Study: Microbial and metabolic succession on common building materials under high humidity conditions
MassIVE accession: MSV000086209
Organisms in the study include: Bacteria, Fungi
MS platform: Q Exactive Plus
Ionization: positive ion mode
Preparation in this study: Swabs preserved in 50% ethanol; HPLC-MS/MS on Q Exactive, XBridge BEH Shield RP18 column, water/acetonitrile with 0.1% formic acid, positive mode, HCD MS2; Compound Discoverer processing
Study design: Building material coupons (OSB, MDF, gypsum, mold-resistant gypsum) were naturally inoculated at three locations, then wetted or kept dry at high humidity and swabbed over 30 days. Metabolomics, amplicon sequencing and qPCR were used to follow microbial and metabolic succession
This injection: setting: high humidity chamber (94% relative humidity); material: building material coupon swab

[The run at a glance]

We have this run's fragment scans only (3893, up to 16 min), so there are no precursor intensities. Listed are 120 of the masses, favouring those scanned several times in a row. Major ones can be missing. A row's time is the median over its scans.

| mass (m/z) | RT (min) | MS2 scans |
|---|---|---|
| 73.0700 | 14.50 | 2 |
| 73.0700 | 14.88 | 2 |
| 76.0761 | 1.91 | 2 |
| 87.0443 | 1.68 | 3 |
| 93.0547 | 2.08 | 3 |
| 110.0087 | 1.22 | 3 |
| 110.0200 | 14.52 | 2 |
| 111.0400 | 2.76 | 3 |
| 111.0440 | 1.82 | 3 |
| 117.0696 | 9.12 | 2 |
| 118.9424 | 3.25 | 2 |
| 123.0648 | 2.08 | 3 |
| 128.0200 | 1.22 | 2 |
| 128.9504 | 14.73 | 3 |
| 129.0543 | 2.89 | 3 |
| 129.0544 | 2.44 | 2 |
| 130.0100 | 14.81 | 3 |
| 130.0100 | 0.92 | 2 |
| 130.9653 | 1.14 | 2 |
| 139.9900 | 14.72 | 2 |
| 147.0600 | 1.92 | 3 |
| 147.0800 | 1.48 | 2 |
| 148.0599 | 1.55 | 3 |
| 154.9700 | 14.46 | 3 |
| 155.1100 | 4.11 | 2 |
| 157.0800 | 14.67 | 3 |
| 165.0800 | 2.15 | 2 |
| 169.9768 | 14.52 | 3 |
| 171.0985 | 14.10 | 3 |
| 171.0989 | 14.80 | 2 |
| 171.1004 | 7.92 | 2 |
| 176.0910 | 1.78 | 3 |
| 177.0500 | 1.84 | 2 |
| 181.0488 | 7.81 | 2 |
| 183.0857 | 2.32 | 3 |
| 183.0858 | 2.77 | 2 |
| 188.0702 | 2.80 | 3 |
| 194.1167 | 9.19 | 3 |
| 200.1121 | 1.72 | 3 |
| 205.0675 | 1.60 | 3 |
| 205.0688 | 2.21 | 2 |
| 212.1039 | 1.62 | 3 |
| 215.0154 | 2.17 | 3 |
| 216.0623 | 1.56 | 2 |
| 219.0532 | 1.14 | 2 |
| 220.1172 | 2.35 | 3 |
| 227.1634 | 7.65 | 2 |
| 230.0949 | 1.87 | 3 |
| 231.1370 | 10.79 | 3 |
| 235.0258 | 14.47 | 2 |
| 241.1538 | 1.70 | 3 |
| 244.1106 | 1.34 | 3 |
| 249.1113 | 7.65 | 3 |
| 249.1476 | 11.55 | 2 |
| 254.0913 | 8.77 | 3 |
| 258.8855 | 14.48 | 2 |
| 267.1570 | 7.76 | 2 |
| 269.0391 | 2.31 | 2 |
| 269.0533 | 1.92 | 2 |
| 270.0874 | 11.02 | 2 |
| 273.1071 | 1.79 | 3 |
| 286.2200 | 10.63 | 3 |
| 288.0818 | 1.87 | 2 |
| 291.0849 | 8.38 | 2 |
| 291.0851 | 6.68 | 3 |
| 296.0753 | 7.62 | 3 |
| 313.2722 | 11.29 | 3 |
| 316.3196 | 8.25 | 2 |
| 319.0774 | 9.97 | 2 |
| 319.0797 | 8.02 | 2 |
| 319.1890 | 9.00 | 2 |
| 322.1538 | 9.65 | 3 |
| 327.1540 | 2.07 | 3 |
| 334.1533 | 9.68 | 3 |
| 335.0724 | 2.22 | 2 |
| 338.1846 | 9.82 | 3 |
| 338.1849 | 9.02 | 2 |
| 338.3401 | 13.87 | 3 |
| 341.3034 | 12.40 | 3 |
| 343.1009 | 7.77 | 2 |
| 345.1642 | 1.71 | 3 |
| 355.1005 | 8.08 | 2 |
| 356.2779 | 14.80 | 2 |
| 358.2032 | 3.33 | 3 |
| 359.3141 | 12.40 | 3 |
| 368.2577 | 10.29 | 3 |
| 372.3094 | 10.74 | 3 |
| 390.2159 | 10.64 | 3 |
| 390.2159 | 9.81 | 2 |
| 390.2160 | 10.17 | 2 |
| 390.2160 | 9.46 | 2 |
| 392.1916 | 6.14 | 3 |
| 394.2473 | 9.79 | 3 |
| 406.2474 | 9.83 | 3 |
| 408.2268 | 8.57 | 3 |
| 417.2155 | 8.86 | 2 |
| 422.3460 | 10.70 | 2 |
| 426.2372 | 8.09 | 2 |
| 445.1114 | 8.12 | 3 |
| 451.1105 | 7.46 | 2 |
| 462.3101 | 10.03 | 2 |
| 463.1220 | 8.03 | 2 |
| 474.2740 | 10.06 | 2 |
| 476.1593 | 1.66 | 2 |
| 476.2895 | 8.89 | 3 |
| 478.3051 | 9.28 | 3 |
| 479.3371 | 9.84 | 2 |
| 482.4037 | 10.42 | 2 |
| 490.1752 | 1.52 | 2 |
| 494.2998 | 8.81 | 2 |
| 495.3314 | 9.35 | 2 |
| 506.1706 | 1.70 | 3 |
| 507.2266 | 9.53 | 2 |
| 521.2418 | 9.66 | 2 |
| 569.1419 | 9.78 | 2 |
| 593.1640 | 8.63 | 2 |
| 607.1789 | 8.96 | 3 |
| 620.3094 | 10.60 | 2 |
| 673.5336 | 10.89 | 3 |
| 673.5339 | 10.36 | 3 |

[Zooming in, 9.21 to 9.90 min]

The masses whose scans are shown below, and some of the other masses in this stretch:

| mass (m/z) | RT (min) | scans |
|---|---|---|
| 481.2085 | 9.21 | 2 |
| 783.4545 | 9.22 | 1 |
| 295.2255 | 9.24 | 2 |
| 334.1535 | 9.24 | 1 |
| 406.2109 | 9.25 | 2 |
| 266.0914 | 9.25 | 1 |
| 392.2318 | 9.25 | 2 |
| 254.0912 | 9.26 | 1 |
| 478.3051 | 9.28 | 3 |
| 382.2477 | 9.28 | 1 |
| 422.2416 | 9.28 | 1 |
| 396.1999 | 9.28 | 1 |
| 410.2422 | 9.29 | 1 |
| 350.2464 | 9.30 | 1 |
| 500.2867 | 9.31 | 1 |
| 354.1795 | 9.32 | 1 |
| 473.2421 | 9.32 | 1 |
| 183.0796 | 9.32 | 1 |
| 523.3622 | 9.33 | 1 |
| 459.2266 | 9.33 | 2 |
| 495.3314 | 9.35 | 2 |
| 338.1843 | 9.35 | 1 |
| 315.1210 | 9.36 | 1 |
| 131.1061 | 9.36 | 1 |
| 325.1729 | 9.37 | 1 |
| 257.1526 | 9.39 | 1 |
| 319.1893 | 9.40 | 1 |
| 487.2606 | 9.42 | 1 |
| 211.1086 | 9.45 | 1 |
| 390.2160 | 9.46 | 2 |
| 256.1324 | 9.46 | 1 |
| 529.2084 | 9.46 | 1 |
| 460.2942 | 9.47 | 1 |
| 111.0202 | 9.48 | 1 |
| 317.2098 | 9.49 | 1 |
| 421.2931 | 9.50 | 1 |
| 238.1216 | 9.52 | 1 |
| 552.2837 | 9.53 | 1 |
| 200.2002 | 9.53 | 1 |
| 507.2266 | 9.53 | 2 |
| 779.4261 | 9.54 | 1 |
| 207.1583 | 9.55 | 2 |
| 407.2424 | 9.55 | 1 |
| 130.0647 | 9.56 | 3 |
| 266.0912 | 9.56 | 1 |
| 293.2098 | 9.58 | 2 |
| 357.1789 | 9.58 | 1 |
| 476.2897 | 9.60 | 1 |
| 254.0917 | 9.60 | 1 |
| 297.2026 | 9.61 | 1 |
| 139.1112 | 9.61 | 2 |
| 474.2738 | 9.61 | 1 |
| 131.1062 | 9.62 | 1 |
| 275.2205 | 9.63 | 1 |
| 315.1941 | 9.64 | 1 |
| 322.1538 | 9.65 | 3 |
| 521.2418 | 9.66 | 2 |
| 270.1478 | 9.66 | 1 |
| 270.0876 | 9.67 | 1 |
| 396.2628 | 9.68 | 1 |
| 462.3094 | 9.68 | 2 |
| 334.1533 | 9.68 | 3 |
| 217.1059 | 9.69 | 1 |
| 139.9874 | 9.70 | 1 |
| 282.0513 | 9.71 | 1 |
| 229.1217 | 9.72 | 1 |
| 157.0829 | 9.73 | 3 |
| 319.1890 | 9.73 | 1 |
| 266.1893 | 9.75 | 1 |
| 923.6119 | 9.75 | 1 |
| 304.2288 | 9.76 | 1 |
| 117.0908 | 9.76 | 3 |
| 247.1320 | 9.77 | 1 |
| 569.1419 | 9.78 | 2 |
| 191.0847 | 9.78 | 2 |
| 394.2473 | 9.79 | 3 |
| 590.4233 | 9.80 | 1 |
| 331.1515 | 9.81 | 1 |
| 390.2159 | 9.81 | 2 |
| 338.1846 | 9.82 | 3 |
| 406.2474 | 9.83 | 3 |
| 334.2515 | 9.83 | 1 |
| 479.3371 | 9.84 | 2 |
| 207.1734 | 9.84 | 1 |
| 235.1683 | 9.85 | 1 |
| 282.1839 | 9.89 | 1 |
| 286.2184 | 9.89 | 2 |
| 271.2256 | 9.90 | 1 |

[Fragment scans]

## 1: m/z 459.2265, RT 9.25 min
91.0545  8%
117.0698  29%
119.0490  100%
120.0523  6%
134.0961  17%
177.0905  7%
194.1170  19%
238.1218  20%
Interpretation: Ion formula C28H31N2O4+; adduct and structure open.
Fragment ions:
  238.1218 = C16H16NO+
  194.1170 = C11H16NO2+
  177.0905 = C11H13O2+
  134.0961 = C9H12N+
  119.0490 = C8H7O+
  117.0698 = C9H9+
  91.0545 = C7H7+

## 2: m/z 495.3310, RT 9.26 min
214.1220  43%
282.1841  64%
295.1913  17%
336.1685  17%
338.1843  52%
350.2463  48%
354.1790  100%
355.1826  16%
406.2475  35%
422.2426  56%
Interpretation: [M+NH4]+ of C29H39N3O3; a weak lead is 29-hydroxyechinulin, C=CC(C)(C)c1[nH]c2c(CC=C(C)CO)cc(CC=C(C)C)cc2c1CC1NC(=O)C(C)NC1=O or something close to it.
Fragment ions:
  422.2426 = C25H32N3O3+ loss of C4H11N
  406.2475 = C25H32N3O2+ loss of C4H11NO
  354.1790 = C20H24N3O3+
  350.2463 = C24H32NO+
  338.1843 = C20H24N3O2+
  336.1685 = C20H22N3O2+
  295.1913 = C18H23N4+
  282.1841 = C19H24NO+
  214.1220 = C14H16NO+
Possible structures for C29H39N3O3 [M+NH4]+ (probability):
  29-hydroxyechinulin, C=CC(C)(C)c1[nH]c2c(CC=C(C)CO)cc(CC=C(C)C)cc2c1CC1NC(=O)C(C)NC1=O: 0.11
  something else: 0.89

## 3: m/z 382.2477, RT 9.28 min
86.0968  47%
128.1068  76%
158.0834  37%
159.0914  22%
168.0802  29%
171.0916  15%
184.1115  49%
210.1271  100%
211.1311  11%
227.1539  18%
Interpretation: Ranked ion formulas (unconfirmed): C23H32N3O2+, score 0.74. If right, neutral C23H31N3O2, [M+H]+. Assuming C23H32N3O2+: peaks explained: 227.1539 C15H19N2+, 210.1271 C15H16N+, 184.1115 C13H14N+, 171.0916 C11H11N2+, 168.0802 C12H10N+, 159.0914 C10H11N2+, 128.1068 C7H14NO+, 86.0968 C5H12N+. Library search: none.

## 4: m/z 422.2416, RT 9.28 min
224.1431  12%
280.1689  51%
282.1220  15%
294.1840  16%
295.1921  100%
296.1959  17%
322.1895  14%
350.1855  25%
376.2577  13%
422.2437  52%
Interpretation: Best ion formula, uncertain: C23H37NO4P+. Possibly formed in the source.
Fragment ions:
  422.2437 = C23H37NO4P+ precursor
  350.1855 = C19H29NO3P+ loss of C4H8O
  295.1921 = C20H25NO+•
  224.1431 = C16H18N+

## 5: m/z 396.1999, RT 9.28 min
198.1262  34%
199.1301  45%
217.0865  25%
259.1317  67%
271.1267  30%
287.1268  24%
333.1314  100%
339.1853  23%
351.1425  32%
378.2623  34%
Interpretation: C20H30NO7+; most likely C20H26O7 as [M+NH4]+. No structure assigned.
Fragment ions:
  351.1425 = C18H23O7+ loss of C2H7N
  333.1314 = C18H21O6+
  287.1268 = C17H19O4+
  259.1317 = C16H19O3+
  217.0865 = C13H13O3+

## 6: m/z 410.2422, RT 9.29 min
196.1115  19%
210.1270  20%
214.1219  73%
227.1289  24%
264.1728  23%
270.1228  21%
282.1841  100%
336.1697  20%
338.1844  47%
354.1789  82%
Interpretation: C24H32N3O3+; most likely C24H31N3O3 as [M+H]+. No structure assigned.
Fragment ions:
  354.1789 = C20H24N3O3+ loss of C4H8
  338.1844 = C20H24N3O2+ loss of C4H8O
  336.1697 = C20H22N3O2+ loss of C4H10O
  282.1841 = C19H24NO+
  270.1228 = C15H16N3O2+
  264.1728 = C16H24O3+•
  227.1289 = C15H17NO+•
  214.1219 = C14H16NO+
  210.1270 = C15H16N+
  196.1115 = C14H14N+

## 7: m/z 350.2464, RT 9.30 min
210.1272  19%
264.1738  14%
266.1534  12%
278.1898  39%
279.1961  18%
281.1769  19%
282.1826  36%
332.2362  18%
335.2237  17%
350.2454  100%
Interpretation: Ion formula C24H32NO+; adduct and structure open. Possibly formed in the source.
Fragment ions:
  350.2454 = C24H32NO+ precursor
  335.2237 = C23H29NO+•
  332.2362 = C24H30N+ loss of H2O
  281.1769 = C19H23NO+•
  278.1898 = C20H24N+ loss of C4H8O
  266.1534 = C18H20NO+ loss of C6H12
  264.1738 = C19H22N+ loss of C5H10O
  210.1272 = C15H16N+

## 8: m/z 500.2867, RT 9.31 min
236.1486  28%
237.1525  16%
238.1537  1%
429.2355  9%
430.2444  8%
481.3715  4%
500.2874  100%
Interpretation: Elutes with scan 2, and the two masses fit one molecule, C29H39N3O3, as [M+NH4]+ there and [M+Na]+ here. That would make the ion C29H39N3NaO3+.
Fragment ions:
  500.2874 = C29H39N3NaO3+ precursor
  430.2444 = C25H33N3NaO2+ loss of C4H6O

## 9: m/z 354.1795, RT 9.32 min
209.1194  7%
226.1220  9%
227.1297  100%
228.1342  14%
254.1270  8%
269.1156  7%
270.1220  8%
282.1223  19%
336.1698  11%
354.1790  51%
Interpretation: Best ion formula, uncertain: C20H24N3O3+.
Fragment ions:
  354.1790 = C20H24N3O3+ precursor
  336.1698 = C20H22N3O2+ loss of H2O
  282.1223 = C16H16N3O2+ loss of C4H8O
  270.1220 = C15H16N3O2+ loss of C5H8O
  227.1297 = C15H17NO+•
  226.1220 = C15H16NO+

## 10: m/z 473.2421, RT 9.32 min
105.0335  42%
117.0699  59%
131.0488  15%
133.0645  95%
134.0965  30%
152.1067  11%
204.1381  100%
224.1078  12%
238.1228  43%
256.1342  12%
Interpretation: [M+H]+ of C29H32N2O4; probably Hypothallin, CC(C)CC(NC(=O)c1ccccc1)C(=O)OCC(Cc1ccccc1)NC(=O)c1ccccc1 or a near isomer.
Fragment ions:
  238.1228 = C16H16NO+
  224.1078 = C15H14NO+
  204.1381 = C13H18NO+
  152.1067 = C9H14NO+
  134.0965 = C9H12N+
  133.0645 = C9H9O+
  131.0488 = C9H7O+
  117.0699 = C9H9+
  105.0335 = C7H5O+

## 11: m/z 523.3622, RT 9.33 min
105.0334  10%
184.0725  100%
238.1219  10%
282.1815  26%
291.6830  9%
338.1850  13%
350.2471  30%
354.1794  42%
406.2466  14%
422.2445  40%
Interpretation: Formula: undetermined. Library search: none.

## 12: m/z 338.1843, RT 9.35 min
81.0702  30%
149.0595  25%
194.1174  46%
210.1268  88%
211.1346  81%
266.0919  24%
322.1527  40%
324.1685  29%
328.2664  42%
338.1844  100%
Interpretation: Best ion formula, uncertain: C20H24N3O2+. Possibly formed in the source.
Fragment ions:
  338.1844 = C20H24N3O2+ precursor
  324.1685 = C19H22N3O2+ loss of CH2
  266.0919 = C15H12N3O2+ loss of C5H12
  211.1346 = C15H17N+•
  210.1268 = C15H16N+
  194.1174 = C11H16NO2+
  149.0595 = C9H9O2+
  81.0702 = C6H9+

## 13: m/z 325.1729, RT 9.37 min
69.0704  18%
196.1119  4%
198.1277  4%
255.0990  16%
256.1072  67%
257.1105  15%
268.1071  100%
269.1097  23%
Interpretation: Tentatively neoechinulin A, C=CC(C)(C)c1[nH]c2ccccc2c1C=C1NC(=O)C(C)NC1=O (C19H21N3O2, [M+H]+). What was isolated is the M+1 isotope of that ion.

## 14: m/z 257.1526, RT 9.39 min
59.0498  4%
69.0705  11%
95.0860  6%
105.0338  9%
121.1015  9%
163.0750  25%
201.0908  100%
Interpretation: Ion formula C17H21O2+; adduct and structure open. A better scan would help confirm this.
Fragment ions:
  201.0908 = C13H13O2+ loss of C4H8
  163.0750 = C10H11O2+ loss of C7H10
  121.1015 = C9H13+
  105.0338 = C7H5O+
  95.0860 = C7H11+
  69.0705 = C5H9+
  59.0498 = C3H7O+

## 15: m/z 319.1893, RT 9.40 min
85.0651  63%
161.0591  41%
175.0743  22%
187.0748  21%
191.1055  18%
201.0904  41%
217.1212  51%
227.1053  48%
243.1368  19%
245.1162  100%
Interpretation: C19H27O4+; most likely C19H26O4 as [M+H]+. No structure assigned. A better scan would help confirm this.
Fragment ions:
  245.1162 = C15H17O3+ loss of C4H10O
  243.1368 = C16H19O2+ loss of C3H8O2
  217.1212 = C14H17O2+
  201.0904 = C13H13O2+
  191.1055 = C12H15O2+
  187.0748 = C12H11O2+
  175.0743 = C11H11O2+
  161.0591 = C10H9O2+
  85.0651 = C5H9O+

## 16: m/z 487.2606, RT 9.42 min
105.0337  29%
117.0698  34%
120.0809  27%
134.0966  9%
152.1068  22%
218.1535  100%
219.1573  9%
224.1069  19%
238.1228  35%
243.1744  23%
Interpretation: Low-mass fragments fit 152.1068 C9H14NO+, 134.0966 C9H12N+, 120.0809 C8H10N+, 117.0698 C9H9+. Possible markers: 120.0809 (phenylalanine immonium). Ranked ion formulas (unconfirmed): C27H39N2O4S+, score 0.25. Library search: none.

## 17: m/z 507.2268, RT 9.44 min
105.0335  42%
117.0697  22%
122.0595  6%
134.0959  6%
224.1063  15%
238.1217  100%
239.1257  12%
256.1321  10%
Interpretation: [M+H]+ of Asperphenamate (C32H30N2O4); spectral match. O=C(NC(COC(=O)C(Cc1ccccc1)NC(=O)c1ccccc1)Cc1ccccc1)c1ccccc1.
Fragment ions:
  256.1321 = C16H18NO2+
  238.1217 = C16H16NO+ from *CC(Cc1ccccc1)NC(=O)c1ccccc1
  224.1063 = C15H14NO+ from *C(Cc1ccccc1)NC(=O)c1ccccc1
  134.0959 = C9H12N+
  122.0595 = C7H8NO+ from *NC(=O)c1ccccc1
  117.0697 = C9H9+
  105.0335 = C7H5O+ benzoyl

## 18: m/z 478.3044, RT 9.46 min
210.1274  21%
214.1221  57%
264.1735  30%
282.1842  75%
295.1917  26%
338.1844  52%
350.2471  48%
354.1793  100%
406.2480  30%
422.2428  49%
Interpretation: Appears at about the same time as scan 2, and the two masses fit one molecule, C29H39N3O3, as [M+NH4]+ there and [M+H]+ here. [M+H]+ of C29H39N3O3; a weak lead is 29-hydroxyechinulin, C=CC(C)(C)c1[nH]c2c(CC=C(C)CO)cc(CC=C(C)C)cc2c1CC1NC(=O)C(C)NC1=O or something close to it.
Fragment ions:
  422.2428 = C25H32N3O3+ loss of C4H8
  406.2480 = C25H32N3O2+ loss of C4H8O
  354.1793 = C20H24N3O3+
  350.2471 = C24H32NO+
  338.1844 = C20H24N3O2+
  295.1917 = C20H25NO+•
  282.1842 = C19H24NO+
  264.1735 = C19H22N+
  214.1221 = C14H16NO+
  210.1274 = C15H16N+

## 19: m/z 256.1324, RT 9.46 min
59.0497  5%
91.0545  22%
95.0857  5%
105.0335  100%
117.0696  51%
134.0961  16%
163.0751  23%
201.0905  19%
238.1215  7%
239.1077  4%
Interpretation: Ion formula C16H18NO2+; adduct and structure open.
Fragment ions:
  238.1215 = C16H16NO+ loss of H2O
  201.0905 = C13H13O2+ loss of C3H5N
  163.0751 = C10H11O2+ loss of C6H7N
  134.0961 = C9H12N+
  117.0696 = C9H9+
  105.0335 = C7H5O+
  95.0857 = C7H11+
  91.0545 = C7H7+
  59.0497 = C3H7O+

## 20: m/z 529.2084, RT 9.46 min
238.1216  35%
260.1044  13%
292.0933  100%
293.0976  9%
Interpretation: Comes out with scan 17, and together they fit one molecule, C32H30N2O4, as [M+H]+ there and [M+Na]+ here. Tentatively Asperphenamate, O=C(NC(COC(=O)C(Cc1ccccc1)NC(=O)c1ccccc1)Cc1ccccc1)c1ccccc1 (C32H30N2O4, [M+Na]+).
Fragment ions:
  292.0933 = C16H15NNaO3+
  260.1044 = C16H15NNaO+
  238.1216 = C16H16NO+
Possible structures for C32H30N2O4 [M+Na]+ (probability):
  Asperphenamate, O=C(NC(COC(=O)C(Cc1ccccc1)NC(=O)c1ccccc1)Cc1ccccc1)c1ccccc1: 0.67
  Aurantiamide benzoate, O=C(NC(Cc1ccccc1)C(=O)NC(COC(=O)c1ccccc1)Cc1ccccc1)c1ccccc1: 0.04
  something else: 0.29

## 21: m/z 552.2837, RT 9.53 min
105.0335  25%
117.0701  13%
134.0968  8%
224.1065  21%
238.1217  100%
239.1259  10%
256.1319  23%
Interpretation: C34H38N3O4+; most likely C34H34N2O4 as [M+NH4]+. No structure assigned.
Fragment ions:
  256.1319 = C16H18NO2+
  238.1217 = C16H16NO+
  224.1065 = C15H14NO+
  134.0968 = C9H12N+
  117.0701 = C9H9+
  105.0335 = C7H5O+
Possible structures for C34H34N2O4 [M+NH4]+ (probability):
  O=C(NC(COC(=O)C(CCCc1ccccc1)NC(=O)c1ccccc1)Cc1ccccc1)c1ccccc1 (in silico): 0.14
  something else: 0.86

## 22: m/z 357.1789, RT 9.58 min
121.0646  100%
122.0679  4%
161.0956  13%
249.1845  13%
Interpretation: C20H25N2O4+; most likely C20H24N2O4 as [M+H]+. No structure assigned.
Fragment ions:
  161.0956 = C11H13O+
  121.0646 = C8H9O+

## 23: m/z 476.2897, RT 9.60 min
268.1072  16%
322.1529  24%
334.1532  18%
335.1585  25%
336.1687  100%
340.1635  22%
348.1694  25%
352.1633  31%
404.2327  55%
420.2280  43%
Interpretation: C29H38N3O3+; most likely C29H37N3O3 as [M+H]+. No structure assigned.
Fragment ions:
  420.2280 = C25H30N3O3+ loss of C4H8
  404.2327 = C25H30N3O2+ loss of C4H8O
  352.1633 = C20H22N3O3+
  348.1694 = C21H22N3O2+
  340.1635 = C19H22N3O3+
  336.1687 = C20H22N3O2+
  334.1532 = C20H20N3O2+
  322.1529 = C19H20N3O2+
  268.1072 = C15H14N3O2+

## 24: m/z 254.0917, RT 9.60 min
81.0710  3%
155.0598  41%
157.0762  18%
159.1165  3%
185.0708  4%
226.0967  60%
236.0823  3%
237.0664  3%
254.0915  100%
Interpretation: Ion formula C14H12N3O2+; adduct and structure open.
Fragment ions:
  254.0915 = C14H12N3O2+ precursor
  237.0664 = C14H9N2O2+ loss of NH3
  236.0823 = C14H10N3O+ loss of H2O
  226.0967 = C13H12N3O+ loss of CO
  185.0708 = C11H9N2O+ loss of C3H3NO
  157.0762 = C10H9N2+ loss of C4H3NO2
  155.0598 = C10H7N2+ loss of C4H5NO2

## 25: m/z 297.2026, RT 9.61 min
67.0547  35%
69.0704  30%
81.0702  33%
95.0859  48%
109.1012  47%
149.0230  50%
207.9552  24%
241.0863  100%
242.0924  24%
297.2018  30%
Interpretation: Ion formula C15H30NaO4+; adduct and structure open. Another ion of the same compound would help confirm this.

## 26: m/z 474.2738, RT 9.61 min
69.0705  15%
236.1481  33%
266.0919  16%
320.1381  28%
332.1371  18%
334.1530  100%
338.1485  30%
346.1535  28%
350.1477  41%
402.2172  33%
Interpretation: C29H36N3O3+; most likely C29H35N3O3 as [M+H]+. No structure assigned.
Fragment ions:
  402.2172 = C25H28N3O2+ loss of C4H8O
  350.1477 = C20H20N3O3+
  346.1535 = C21H20N3O2+
  338.1485 = C19H20N3O3+
  334.1530 = C20H20N3O2+
  332.1371 = C20H18N3O2+
  320.1381 = C19H18N3O2+
  266.0919 = C15H12N3O2+
  69.0705 = C5H9+

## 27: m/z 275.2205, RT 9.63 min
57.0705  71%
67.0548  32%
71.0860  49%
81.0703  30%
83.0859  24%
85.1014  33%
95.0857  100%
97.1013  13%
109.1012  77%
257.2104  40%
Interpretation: Lipid MG 12:0 (C15H30O4, [M+H]+); chains and positions are not fixed.
Fragment ions:
  257.2104 = C15H29O3+ loss of H2O
  109.1012 = C8H13+
  97.1013 = C7H13+
  95.0857 = C7H11+
  85.1014 = C6H13+
  83.0859 = C6H11+
  81.0703 = C6H9+
  71.0860 = C5H11+
  67.0548 = C5H7+
  57.0705 = C4H9+

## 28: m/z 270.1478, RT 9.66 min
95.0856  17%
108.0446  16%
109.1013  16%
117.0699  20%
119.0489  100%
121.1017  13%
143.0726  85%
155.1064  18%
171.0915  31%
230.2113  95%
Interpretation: Tentatively Mepronil, Cc1ccccc1C(=O)Nc1cccc(OC(C)C)c1 (C17H19NO2, [M+H]+). Likely class: Benzene and substituted derivatives.
Fragment ions:
  155.1064 = C9H15O2+
  143.0726 = C10H9N+•
  121.1017 = C9H13+
  119.0489 = C8H7O+
  117.0699 = C9H9+
  109.1013 = C8H13+
  108.0446 = C6H6NO+
  95.0856 = C7H11+
Possible structures for C17H19NO2 [M+H]+ (probability):
  Mepronil, Cc1ccccc1C(=O)Nc1cccc(OC(C)C)c1: 0.53
  something else: 0.47

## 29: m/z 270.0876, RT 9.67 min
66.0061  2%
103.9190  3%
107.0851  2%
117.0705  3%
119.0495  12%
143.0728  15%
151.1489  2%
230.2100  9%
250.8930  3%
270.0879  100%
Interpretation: Low-mass fragments fit 117.0705 C9H9+, 107.0851 C8H11+. Formula: undetermined. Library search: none.

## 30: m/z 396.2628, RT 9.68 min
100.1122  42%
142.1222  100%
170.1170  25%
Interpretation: C24H34N3O2+; most likely C24H33N3O2 as [M+H]+. No structure assigned.
Fragment ions:
  170.1170 = C9H16NO2+
  142.1222 = C8H16NO+
  100.1122 = C6H14N+

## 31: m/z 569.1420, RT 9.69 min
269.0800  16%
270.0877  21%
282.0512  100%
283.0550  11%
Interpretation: Ranked ion formulas (unconfirmed): C32H25O10+, score 0.59. If right, neutral C32H24O10, [M+H]+. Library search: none.

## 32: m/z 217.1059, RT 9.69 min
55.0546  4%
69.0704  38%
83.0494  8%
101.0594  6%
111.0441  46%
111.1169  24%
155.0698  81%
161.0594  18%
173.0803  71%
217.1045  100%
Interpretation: Ranked ion formulas (unconfirmed): C10H17O5+, score 0.88. If right, neutral C10H16O5, [M+H]+. Assuming C10H17O5+: fragment formulas: 173.0803 C8H13O4+, 155.0698 C8H11O3+, 111.1169 C8H15+, 111.0441 C6H7O2+, 101.0594 C5H9O2+, 83.0494 C5H7O+, 69.0704 C5H9+, 55.0546 C4H7+. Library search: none.

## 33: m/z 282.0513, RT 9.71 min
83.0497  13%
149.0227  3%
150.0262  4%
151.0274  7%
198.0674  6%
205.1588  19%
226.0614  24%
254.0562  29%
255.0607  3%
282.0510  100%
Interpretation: Losses from the precursor: CO to 254.0562. Low-mass fragments fit 83.0497 C5H7O+. Formula: undetermined. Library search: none.

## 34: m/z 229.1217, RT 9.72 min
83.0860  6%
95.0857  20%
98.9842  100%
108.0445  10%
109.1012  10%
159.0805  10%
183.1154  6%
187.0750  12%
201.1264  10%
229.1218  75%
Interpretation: Best ion formula, uncertain: C15H17O2+. A better scan would help confirm this.

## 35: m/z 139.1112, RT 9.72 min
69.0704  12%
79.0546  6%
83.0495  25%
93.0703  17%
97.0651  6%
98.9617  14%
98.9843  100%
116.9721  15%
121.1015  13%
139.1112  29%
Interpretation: C9H15O+; most likely C9H14O as [M+H]+. No structure assigned. Some main peaks are unassigned, so the spectrum may be mixed.

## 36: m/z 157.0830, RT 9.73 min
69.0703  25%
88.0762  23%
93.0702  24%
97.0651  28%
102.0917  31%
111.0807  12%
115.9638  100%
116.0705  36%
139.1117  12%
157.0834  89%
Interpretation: Ion formula C6H14NaO3+; adduct and structure open. Another ion of the same compound would help confirm this. Some main peaks are unassigned, so the spectrum may be mixed.

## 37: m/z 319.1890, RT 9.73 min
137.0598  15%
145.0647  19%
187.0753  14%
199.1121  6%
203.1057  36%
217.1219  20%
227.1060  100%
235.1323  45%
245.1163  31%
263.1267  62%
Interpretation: C19H27O4+; most likely C19H26O4 as [M+H]+. No structure assigned.
Fragment ions:
  263.1267 = C15H19O4+ loss of C4H8
  245.1163 = C15H17O3+ loss of C4H10O
  235.1323 = C14H19O3+ loss of C5H8O
  217.1219 = C14H17O2+
  203.1057 = C13H15O2+
  199.1121 = C14H15O+
  187.0753 = C12H11O2+
  145.0647 = C10H9O+
  137.0598 = C8H9O2+
Possible structures (probability):
  Cc1coc2c1C(OCC(C)C)C1(C)C(C)CCC3OC31C2=O as [M+H]+: 0.09
  C=C1C(=O)OC2C1C(OCC(C)C)CC1(C)C(O)CC(=O)C(C)C21 as [M+H-H2O]+: 0.05
  something else: 0.86

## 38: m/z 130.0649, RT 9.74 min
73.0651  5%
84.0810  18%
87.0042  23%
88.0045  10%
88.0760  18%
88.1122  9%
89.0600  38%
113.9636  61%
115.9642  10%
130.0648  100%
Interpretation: Best ion formula, uncertain: C9H8N+. This spectrum alone may not be enough to confirm it. Some main peaks are unassigned, so the spectrum may be mixed.

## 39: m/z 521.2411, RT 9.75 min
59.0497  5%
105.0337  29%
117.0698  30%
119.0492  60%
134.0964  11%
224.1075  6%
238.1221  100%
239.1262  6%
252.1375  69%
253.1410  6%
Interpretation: Ion formula C33H33N2O4+; adduct and structure open.
Fragment ions:
  252.1375 = C17H18NO+
  238.1221 = C16H16NO+
  224.1075 = C15H14NO+
  134.0964 = C9H12N+
  119.0492 = C8H7O+
  117.0698 = C9H9+
  105.0337 = C7H5O+
  59.0497 = C3H7O+

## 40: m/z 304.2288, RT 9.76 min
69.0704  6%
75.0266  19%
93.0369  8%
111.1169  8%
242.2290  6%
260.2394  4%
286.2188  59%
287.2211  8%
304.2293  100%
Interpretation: Losses from the precursor: H2O to 286.2188. Low-mass fragments fit 111.1169 C8H15+, 69.0704 C5H9+. Ranked ion formulas (unconfirmed): C16H34NO2S+, score 0.41. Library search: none.

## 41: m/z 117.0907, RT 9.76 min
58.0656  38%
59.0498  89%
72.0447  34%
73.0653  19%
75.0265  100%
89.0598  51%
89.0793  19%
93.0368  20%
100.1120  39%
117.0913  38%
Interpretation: Best ion formula, uncertain: C6H13O2+. Possibly formed in the source. Some main peaks are unassigned, so the spectrum may be mixed.

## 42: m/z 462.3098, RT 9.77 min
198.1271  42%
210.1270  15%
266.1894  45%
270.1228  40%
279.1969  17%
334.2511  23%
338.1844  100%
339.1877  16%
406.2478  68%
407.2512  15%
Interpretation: Putatively echinulin (C29H39N3O2, [M+H]+): C=CC(C)(C)c1[nH]c2c(CC=C(C)C)cc(CC=C(C)C)cc2c1CC1NC(=O)C(C)NC1=O.
Fragment ions:
  406.2478 = C25H32N3O2+ loss of C4H8
  338.1844 = C20H24N3O2+
  334.2511 = C24H32N+
  279.1969 = C20H25N+•
  270.1228 = C15H16N3O2+
  266.1894 = C19H24N+
  210.1270 = C15H16N+
  198.1271 = C14H16N+

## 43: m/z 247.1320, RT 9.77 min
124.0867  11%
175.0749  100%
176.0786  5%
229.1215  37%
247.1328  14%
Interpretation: Ion formula C15H19O3+; adduct and structure open.
Fragment ions:
  247.1328 = C15H19O3+ precursor
  229.1215 = C15H17O2+ loss of H2O
  175.0749 = C11H11O2+ loss of C4H8O

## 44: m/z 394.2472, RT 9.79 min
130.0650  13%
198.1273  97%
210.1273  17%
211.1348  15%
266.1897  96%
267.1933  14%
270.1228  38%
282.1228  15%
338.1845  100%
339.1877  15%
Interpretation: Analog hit: echinulin | C=CC(C)(C)c1[nH]c2c(CC=C(C)C)cc(CC=C(C)C)cc2c1CC1NC(=O)C(C)NC1=O | [M+H]+ | delta -68.0626 | -C5H8. (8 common, 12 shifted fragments) Likely C24H31N3O2, observed as [M+H]+. The formula is firmer than the structure.
Fragment ions:
  338.1845 = C20H24N3O2+ loss of C4H8
  282.1228 = C16H16N3O2+
  270.1228 = C15H16N3O2+
  266.1897 = C19H24N+
  211.1348 = C15H17N+•
  210.1273 = C15H16N+
  198.1273 = C14H16N+
  130.0650 = C9H8N+

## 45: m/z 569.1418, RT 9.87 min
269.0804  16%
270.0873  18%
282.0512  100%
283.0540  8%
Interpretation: Ranked ion formulas (unconfirmed): C32H25O10+, score 0.61. If right, neutral C32H24O10, [M+H]+. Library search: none.

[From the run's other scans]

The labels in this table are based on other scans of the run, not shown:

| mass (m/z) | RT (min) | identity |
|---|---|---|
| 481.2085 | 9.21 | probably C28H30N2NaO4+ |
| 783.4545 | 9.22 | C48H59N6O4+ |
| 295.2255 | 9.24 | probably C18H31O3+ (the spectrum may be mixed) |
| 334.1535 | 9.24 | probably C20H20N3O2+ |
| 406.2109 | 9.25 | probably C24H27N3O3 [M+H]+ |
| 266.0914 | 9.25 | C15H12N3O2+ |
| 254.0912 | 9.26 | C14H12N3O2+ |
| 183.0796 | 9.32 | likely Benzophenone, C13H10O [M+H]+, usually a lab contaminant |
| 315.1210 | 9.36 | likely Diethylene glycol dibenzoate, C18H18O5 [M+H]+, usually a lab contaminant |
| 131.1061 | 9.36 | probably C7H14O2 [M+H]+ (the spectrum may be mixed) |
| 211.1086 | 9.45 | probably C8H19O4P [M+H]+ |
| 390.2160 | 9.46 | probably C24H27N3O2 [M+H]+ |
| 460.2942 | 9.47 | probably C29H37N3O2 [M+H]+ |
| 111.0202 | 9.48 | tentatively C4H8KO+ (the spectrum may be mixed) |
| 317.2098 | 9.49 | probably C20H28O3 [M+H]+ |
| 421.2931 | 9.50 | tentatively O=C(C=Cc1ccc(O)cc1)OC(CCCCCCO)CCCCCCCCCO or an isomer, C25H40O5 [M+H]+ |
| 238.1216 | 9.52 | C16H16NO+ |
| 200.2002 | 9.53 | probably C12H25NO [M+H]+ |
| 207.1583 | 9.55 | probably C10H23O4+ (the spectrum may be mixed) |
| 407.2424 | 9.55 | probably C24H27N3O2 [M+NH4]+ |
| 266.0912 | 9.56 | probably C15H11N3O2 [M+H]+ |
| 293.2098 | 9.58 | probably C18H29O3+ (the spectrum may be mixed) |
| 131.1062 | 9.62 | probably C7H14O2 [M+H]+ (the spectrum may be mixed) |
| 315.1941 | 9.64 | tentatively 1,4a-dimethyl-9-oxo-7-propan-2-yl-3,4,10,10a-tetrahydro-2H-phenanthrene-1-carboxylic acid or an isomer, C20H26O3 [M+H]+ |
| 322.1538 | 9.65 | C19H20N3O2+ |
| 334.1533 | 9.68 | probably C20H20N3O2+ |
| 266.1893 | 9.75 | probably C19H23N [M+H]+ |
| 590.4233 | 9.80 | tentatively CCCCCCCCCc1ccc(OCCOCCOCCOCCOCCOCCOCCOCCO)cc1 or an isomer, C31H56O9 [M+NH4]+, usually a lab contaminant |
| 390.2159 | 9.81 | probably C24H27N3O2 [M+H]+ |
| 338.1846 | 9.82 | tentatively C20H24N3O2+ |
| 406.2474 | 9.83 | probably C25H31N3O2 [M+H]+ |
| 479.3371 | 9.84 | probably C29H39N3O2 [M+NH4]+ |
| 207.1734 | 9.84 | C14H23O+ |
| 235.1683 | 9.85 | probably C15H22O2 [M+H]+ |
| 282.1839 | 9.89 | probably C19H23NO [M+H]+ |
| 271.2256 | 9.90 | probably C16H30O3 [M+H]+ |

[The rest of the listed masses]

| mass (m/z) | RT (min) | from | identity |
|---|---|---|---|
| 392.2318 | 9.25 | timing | probably [M+H-H2O]+ of the molecule that gives 410.2422 (C24H31N3O3) |
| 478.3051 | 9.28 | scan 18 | tentatively 29-hydroxyechinulin or an isomer, C29H39N3O3 [M+H]+ |
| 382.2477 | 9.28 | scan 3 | unassigned |
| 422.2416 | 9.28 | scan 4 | tentatively C23H37NO4P+ |
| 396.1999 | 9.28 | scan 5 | probably C20H26O7 [M+NH4]+ |
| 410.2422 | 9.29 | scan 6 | probably C24H31N3O3 [M+H]+ |
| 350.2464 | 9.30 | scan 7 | C24H32NO+ |
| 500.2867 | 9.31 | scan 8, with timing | probably [M+Na]+ of the molecule that gives 478.3051 (tentatively 29-hydroxyechinulin or an isomer) |
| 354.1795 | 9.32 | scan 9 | tentatively C20H24N3O3+ |
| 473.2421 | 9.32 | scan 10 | likely Hypothallin or an isomer, C29H32N2O4 [M+H]+ |
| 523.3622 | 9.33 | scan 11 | unassigned |
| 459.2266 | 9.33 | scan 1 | C28H31N2O4+ |
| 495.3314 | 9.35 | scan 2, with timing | probably [M+NH4]+ of the molecule that gives 478.3051 (tentatively 29-hydroxyechinulin or an isomer) |
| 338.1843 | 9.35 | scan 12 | tentatively C20H24N3O2+ |
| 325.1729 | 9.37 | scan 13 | perhaps an isotope peak of C19H22N3O2+ |
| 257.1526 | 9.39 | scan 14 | probably C17H21O2+ |
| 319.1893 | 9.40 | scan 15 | probably C19H26O4 [M+H]+ |
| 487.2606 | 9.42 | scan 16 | unassigned |
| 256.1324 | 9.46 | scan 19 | C16H18NO2+ |
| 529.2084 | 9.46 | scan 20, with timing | probably [M+Na]+ of the molecule that gives 507.2266 (putatively Asperphenamate) |
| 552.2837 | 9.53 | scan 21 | probably C34H34N2O4 [M+NH4]+ |
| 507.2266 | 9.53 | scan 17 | putatively Asperphenamate, C32H30N2O4 [M+H]+ |
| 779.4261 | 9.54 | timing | probably [2M+H]+ of the molecule that gives 390.2160 (C24H27N3O2) |
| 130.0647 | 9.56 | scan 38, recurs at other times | tentatively C9H8N+ (the spectrum may be mixed) (perhaps background, or a peak's tail) |
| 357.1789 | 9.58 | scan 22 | probably C20H24N2O4 [M+H]+ |
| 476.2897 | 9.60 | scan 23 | probably C29H37N3O3 [M+H]+ |
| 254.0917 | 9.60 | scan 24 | C14H12N3O2+ |
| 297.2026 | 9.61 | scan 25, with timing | probably [M+Na]+ of the molecule that gives 275.2205 (MG 12:0) |
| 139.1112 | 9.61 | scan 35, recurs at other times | probably C9H14O [M+H]+ (the spectrum may be mixed) (perhaps background, or a peak's tail) |
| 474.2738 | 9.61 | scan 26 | probably C29H35N3O3 [M+H]+ |
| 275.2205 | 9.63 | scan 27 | MG 12:0, C15H30O4 [M+H]+ |
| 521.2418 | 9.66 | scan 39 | C33H33N2O4+ |
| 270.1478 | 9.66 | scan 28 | tentatively Mepronil, C17H19NO2 [M+H]+ |
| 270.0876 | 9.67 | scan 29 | unassigned |
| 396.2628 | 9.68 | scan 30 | probably C24H33N3O2 [M+H]+ |
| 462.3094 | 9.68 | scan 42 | putatively echinulin, C29H39N3O2 [M+H]+ |
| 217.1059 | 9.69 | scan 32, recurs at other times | unassigned (perhaps background, or a peak's tail) |
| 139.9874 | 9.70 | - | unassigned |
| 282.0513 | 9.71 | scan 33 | unassigned |
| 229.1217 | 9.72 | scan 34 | tentatively C15H17O2+ |
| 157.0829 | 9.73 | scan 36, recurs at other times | probably C6H14NaO3+ (the spectrum may be mixed) (perhaps background, or a peak's tail) |
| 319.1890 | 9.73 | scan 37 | probably C19H26O4 [M+H]+ |
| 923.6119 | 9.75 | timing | probably [2M+H]+ of the molecule that gives 462.3094 (putatively echinulin) |
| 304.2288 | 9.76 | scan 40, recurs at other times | unassigned (perhaps background, or a peak's tail) |
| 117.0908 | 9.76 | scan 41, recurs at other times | tentatively C6H13O2+ (the spectrum may be mixed) (perhaps background, or a peak's tail) |
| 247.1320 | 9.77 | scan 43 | C15H19O3+ |
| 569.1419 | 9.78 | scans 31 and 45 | unassigned |
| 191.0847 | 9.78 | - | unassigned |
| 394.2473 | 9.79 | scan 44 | probably C24H31N3O2 [M+H]+ |
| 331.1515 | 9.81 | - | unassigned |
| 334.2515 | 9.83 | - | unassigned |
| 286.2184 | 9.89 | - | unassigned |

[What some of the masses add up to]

- At 9.28 min, 3 masses probably come from one molecule, tentatively 29-hydroxyechinulin or an isomer (C29H39N3O3): 478.3051 [M+H]+, 500.2867 [M+Na]+ and 495.3314 [M+NH4]+.
- At 9.29 min, 2 masses probably come from one molecule, C24H31N3O3: 410.2422 [M+H]+ and 392.2318 [M+H-H2O]+.
- At 9.46 min, 2 masses probably come from one molecule, C24H27N3O2: 390.2160 [M+H]+ and 779.4261 [2M+H]+.
- At 9.53 min, 2 masses probably come from one molecule, putatively Asperphenamate (C32H30N2O4): 507.2266 [M+H]+ and 529.2084 [M+Na]+.
- At 9.63 min, 2 masses probably come from one molecule, MG 12:0 (C15H30O4): 275.2205 [M+H]+ and 297.2026 [M+Na]+.
- At 9.68 min, 2 masses probably come from one molecule, putatively echinulin (C29H39N3O2): 462.3094 [M+H]+ and 923.6119 [2M+H]+.